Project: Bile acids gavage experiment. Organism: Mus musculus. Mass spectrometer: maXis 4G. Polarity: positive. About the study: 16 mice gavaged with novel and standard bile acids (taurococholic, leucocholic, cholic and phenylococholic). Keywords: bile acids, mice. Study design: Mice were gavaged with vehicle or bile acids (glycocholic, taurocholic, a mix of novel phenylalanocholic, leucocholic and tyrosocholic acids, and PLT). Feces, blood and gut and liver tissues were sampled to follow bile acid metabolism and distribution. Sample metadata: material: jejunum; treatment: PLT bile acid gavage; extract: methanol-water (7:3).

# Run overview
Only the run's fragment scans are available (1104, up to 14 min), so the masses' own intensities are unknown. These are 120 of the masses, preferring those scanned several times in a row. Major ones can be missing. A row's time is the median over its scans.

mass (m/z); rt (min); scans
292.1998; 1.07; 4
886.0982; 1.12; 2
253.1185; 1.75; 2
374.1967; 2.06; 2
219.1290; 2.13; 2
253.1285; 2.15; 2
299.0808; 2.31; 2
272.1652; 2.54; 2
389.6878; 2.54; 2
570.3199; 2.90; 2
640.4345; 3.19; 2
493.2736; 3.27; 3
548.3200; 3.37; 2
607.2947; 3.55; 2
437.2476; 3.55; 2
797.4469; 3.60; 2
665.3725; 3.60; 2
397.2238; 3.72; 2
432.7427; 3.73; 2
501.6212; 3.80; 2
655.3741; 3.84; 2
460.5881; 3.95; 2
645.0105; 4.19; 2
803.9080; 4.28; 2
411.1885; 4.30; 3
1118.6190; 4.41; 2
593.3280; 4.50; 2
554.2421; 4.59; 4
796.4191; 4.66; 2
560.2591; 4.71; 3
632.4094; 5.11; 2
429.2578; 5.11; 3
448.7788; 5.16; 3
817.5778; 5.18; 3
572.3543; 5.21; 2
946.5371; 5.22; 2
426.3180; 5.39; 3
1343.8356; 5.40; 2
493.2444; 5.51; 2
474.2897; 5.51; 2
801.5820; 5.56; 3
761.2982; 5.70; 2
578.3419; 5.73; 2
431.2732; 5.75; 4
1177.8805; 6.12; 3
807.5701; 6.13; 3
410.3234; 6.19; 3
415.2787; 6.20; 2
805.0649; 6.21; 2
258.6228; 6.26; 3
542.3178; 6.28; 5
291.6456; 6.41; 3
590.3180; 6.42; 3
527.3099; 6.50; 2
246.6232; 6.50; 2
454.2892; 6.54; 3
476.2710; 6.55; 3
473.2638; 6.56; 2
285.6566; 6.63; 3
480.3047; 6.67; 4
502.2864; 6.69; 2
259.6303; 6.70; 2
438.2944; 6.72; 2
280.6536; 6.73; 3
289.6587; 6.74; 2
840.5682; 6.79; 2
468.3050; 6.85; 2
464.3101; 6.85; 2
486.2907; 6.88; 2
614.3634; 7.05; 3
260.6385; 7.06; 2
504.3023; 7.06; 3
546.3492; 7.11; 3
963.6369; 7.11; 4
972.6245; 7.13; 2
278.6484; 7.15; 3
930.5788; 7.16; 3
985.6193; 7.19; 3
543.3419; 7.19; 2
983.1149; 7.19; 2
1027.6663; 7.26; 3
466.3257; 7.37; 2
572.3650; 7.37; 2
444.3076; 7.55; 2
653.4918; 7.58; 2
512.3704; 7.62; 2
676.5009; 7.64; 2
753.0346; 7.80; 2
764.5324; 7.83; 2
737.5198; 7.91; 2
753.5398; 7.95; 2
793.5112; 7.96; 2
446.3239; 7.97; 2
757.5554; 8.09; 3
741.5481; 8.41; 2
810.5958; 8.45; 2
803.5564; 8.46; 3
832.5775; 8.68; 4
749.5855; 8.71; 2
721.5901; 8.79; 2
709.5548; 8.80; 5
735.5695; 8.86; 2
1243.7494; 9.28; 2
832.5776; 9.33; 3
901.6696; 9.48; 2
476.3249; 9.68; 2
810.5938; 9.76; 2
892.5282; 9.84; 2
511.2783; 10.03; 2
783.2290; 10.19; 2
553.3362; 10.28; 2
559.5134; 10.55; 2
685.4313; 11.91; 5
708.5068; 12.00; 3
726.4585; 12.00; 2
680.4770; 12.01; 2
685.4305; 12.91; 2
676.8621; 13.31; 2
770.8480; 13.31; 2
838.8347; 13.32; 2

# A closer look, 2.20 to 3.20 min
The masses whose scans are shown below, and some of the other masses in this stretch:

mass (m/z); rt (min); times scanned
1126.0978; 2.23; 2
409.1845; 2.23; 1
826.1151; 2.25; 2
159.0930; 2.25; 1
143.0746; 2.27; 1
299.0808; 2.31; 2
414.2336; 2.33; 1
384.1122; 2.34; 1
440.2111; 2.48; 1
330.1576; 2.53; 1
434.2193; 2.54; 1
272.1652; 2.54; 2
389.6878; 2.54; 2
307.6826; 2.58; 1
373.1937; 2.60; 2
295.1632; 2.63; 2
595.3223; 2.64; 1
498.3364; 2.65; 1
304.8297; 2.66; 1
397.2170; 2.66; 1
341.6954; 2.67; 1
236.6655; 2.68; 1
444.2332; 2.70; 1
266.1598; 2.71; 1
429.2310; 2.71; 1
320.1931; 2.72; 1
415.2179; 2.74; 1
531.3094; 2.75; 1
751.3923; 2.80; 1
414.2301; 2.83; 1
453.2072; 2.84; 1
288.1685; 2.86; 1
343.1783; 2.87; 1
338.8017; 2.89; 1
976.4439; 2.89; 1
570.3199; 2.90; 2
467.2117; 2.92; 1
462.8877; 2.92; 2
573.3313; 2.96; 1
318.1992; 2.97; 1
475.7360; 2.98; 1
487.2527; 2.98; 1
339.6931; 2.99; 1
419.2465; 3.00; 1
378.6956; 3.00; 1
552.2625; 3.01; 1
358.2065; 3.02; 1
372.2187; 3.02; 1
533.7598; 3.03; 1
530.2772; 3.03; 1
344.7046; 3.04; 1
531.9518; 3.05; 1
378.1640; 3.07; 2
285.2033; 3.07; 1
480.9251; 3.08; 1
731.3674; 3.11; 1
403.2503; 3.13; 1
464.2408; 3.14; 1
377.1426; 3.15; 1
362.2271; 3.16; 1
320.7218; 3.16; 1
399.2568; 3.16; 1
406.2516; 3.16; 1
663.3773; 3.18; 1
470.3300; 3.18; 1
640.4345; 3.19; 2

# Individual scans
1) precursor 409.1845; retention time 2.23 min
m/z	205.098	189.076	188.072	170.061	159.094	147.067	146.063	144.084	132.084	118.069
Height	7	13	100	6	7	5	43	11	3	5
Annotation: Composition C22H25N4O4+; not identified further. (p = 0.99).
Fragment ions: 170.061: C11H8NO+; 188.072: C11H10NO2+; 205.098: C11H13N2O2+

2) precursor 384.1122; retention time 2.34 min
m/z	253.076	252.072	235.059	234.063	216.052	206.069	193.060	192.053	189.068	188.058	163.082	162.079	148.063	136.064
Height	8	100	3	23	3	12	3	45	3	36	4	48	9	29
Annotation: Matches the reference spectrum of S-N6-succinyladenosine. Formula C14H17N5O8, ion [M+H]+, structure n1(C2OC(CO)C(O)C2O)cnc2c(NC(CC(=O)O)C(=O)O)ncnc21.
Fragment ions: 136.064: C7H8N2O+•; 148.063: C6H6N5+; 162.079: C7H8N5+; 188.058: C8H6N5O+; 192.053: C7H6N5O2+; 206.069: C8H8N5O2+; 252.072: C8H14NO8+

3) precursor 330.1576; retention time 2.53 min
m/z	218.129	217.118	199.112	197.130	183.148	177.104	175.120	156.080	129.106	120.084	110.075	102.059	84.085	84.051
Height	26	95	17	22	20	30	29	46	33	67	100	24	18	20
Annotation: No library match. No formula scored well.

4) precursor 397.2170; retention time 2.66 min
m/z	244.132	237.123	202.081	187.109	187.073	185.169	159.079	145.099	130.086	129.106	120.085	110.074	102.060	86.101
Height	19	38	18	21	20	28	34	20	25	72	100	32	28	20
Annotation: Best ion formula, uncertain: C19H34NaO7+. The call may need more than this one scan. Much of the strong signal is not assigned to this ion.

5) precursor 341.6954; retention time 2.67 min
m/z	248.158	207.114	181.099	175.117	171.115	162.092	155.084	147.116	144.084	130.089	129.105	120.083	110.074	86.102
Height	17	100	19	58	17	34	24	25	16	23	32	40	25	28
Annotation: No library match. No formula scored well.

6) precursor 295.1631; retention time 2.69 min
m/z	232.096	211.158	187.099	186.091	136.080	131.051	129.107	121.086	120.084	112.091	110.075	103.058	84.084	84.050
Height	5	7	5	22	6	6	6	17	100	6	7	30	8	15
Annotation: Likely formula C15H22N2O4 ([M+H]+, ion C15H23N2O4+). Much of the strong signal is not assigned to this ion.

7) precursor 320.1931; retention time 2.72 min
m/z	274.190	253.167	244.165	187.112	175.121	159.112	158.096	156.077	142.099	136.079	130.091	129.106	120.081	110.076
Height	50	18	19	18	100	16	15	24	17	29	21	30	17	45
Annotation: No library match. No formula scored well. Low-mass fragments fit 156.077 C6H10N3O2+, 120.081 C8H10N+. Commonly read as 120.081 (phenylalanine immonium), though other structures fit.

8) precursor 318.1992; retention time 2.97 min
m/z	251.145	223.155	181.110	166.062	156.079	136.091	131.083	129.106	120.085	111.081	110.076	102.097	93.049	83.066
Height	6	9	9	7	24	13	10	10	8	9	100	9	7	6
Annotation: Best ion formula, uncertain: C14H28N3O5+. This scan alone may not settle the call. Much of the strong signal is not assigned to this ion.

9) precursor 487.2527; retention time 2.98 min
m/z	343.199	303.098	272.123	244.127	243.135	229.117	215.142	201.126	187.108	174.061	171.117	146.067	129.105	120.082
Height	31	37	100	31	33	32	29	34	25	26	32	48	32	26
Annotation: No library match. No formula scored well. Low-mass fragments fit 171.117 C13H15+, 120.082 C8H10N+. Commonly read as 120.082 (phenylalanine immonium), though other structures fit.

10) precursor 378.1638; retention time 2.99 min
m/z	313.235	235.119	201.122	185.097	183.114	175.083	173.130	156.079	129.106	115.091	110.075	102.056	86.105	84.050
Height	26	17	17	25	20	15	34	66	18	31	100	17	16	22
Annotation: Best ion formula, uncertain: C18H24N3O6+. This ion alone may not settle the call.

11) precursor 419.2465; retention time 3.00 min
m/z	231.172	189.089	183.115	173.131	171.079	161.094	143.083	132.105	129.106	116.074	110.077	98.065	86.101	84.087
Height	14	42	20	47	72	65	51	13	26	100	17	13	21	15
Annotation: Composition C18H35N4O7+; not identified further. This scan alone may not settle the call.

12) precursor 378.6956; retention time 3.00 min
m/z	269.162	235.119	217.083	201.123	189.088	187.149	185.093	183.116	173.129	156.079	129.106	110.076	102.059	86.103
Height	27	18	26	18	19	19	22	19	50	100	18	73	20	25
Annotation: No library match. No formula scored well.

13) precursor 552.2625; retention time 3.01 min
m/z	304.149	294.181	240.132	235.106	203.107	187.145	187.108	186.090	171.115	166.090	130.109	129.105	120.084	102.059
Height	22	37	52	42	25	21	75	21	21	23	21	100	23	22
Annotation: Best ion formula, uncertain: C23H39N5NaO9+. This ion alone may not settle the call. (p = 0.57).
Fragment ions: 186.090: C10H13NNaO+; 187.108: C8H15N2O3+; 187.145: C9H19N2O2+; 203.107: C13H15O2+; 235.106: C10H16N2NaO3+; 304.149: C10H23N3NaO6+

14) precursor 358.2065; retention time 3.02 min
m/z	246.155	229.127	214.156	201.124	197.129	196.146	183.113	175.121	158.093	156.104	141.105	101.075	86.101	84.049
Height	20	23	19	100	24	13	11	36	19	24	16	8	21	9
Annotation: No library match. No formula scored well. Low-mass fragments fit 158.093 C6H12N3O2+.

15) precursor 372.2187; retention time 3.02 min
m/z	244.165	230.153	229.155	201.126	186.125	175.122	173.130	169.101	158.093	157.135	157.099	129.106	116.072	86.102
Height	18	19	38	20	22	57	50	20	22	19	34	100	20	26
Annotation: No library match. No formula scored well. Low-mass fragments fit 157.135 C8H17N2O+, 116.072 C5H10NO2+.

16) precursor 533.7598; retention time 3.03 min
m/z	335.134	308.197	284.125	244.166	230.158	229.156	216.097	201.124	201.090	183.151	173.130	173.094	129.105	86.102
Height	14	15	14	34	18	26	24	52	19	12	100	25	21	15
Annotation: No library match. No formula scored well.

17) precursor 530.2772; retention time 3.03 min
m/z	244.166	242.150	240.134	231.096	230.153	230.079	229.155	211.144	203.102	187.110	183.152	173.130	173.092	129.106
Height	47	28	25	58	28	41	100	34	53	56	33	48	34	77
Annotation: Likely formula C23H39N5O9 ([M+H]+, ion C23H40N5O9+). This scan alone may not settle the call. (p = 0.84).
Fragment ions: 173.092: C7H13N2O3+; 173.130: C8H17N2O2+; 211.144: C9H17N5O+•; 229.155: C11H21N2O3+; 230.079: C8H12N3O5+; 230.153: C13H18N4+•; 240.134: C11H18N3O3+; 244.166: C11H22N3O3+

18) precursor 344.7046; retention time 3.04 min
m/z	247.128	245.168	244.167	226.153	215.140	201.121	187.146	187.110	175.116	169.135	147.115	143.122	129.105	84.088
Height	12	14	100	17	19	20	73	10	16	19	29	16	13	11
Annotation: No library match. No formula scored well.

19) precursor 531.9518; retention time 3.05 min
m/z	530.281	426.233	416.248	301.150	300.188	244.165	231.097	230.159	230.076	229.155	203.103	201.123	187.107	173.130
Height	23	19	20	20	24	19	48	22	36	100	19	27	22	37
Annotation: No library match. No formula scored well.

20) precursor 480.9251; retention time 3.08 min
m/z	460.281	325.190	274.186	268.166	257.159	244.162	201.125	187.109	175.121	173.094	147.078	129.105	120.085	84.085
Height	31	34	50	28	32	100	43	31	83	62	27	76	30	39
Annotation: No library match. No formula scored well.

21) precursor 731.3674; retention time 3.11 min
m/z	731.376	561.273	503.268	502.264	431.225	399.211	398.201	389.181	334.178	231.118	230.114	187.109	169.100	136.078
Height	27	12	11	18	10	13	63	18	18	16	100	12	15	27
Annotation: Best ion formula, uncertain: C34H51N8O10+. (p = 0.65).
Fragment ions: 187.109: C8H15N2O3+; 502.264: C20H36N7O8+; 731.376: precursor

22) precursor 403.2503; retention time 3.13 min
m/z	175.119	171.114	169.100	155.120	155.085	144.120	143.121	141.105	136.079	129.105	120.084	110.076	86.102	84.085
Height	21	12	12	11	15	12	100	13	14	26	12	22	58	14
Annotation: Best ion formula, uncertain: C18H35N4O6+. This scan alone may not settle the call. Much of the strong signal is not assigned to this ion.

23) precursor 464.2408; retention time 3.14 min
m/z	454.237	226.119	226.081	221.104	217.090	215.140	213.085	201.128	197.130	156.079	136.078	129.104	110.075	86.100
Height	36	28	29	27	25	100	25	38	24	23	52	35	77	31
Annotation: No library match. No formula scored well.

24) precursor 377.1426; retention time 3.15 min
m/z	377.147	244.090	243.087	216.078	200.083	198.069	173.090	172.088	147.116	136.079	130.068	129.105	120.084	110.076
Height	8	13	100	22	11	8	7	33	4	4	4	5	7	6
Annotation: C17H20N4O6, seen as [M+H]+; assigned to Riboflavin, Cc1cc2nc3c(=O)[nH]c(=O)nc-3n(CC(O)C(O)C(O)CO)c2cc1C. (p = 0.91). Class: Pteridines and derivatives.
Fragment ions: 172.088: C10H10N3+; 200.083: C11H10N3O+; 216.078: C11H10N3O2+; 243.087: C11H15O6+; 377.147: precursor
Ranked candidates for C17H20N4O6 [M+H]+: Riboflavin, Cc1cc2nc3c(=O)[nH]c(=O)nc-3n(CC(O)C(O)C(O)CO)c2cc1C, p=91%; something else, p=9%

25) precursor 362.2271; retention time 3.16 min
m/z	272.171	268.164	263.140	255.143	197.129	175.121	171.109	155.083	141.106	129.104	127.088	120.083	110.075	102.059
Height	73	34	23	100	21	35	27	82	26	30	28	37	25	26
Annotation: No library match. No formula scored well.

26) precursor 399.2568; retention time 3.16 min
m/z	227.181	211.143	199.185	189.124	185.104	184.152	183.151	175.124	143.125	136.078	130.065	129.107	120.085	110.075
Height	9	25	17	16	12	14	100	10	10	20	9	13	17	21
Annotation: Composition C19H35N4O5+; not identified further. This scan alone may not settle the call. Much of the strong signal is not assigned to this ion.

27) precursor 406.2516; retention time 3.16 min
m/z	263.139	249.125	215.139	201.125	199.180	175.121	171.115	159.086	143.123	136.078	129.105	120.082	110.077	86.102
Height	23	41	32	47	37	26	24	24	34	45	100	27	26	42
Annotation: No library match. No formula scored well.

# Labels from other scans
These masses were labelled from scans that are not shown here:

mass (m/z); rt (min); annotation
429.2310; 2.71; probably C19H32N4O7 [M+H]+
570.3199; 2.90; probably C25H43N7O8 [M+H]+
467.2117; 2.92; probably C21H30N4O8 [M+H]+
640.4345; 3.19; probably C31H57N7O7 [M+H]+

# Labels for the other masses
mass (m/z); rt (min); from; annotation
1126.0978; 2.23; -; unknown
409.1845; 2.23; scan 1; C22H25N4O4+
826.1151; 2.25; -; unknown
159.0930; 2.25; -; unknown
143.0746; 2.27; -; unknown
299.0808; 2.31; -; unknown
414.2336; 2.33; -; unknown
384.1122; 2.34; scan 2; putatively S-N6-succinyladenosine, C14H17N5O8 [M+H]+
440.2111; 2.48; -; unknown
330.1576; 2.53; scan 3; unknown
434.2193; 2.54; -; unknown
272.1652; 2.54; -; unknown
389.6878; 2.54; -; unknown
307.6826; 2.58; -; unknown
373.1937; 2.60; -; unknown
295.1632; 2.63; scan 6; probably C15H22N2O4 [M+H]+ (the spectrum may be mixed)
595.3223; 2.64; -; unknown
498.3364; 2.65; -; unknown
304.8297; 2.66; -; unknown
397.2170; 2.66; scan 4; tentatively C19H34NaO7+ (the spectrum may be mixed)
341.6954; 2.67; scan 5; unknown
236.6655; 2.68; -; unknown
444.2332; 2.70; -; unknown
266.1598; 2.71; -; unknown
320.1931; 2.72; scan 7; unknown
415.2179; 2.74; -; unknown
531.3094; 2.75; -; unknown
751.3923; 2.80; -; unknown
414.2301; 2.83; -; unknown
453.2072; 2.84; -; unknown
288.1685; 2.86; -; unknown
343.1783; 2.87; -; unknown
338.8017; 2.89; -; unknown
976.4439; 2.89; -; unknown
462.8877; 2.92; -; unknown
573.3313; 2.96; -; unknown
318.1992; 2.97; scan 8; tentatively C14H28N3O5+ (the spectrum may be mixed)
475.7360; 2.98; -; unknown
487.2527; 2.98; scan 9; unknown
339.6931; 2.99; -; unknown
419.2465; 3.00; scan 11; probably C18H35N4O7+
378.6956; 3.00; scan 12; unknown
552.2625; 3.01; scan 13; tentatively C23H39N5NaO9+
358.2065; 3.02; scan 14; unknown
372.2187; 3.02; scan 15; unknown
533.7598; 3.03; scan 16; unknown
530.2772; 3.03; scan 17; probably C23H39N5O9 [M+H]+
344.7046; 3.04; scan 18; unknown
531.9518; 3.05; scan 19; unknown
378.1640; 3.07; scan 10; tentatively C18H24N3O6+
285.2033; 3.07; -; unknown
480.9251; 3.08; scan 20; unknown
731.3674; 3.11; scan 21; tentatively C34H51N8O10+
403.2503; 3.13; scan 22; tentatively C18H35N4O6+ (the spectrum may be mixed)
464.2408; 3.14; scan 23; unknown
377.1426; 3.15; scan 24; Riboflavin, C17H20N4O6 [M+H]+
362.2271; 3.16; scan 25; unknown
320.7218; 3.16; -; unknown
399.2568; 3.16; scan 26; probably C19H35N4O5+ (the spectrum may be mixed)
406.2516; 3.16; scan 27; unknown
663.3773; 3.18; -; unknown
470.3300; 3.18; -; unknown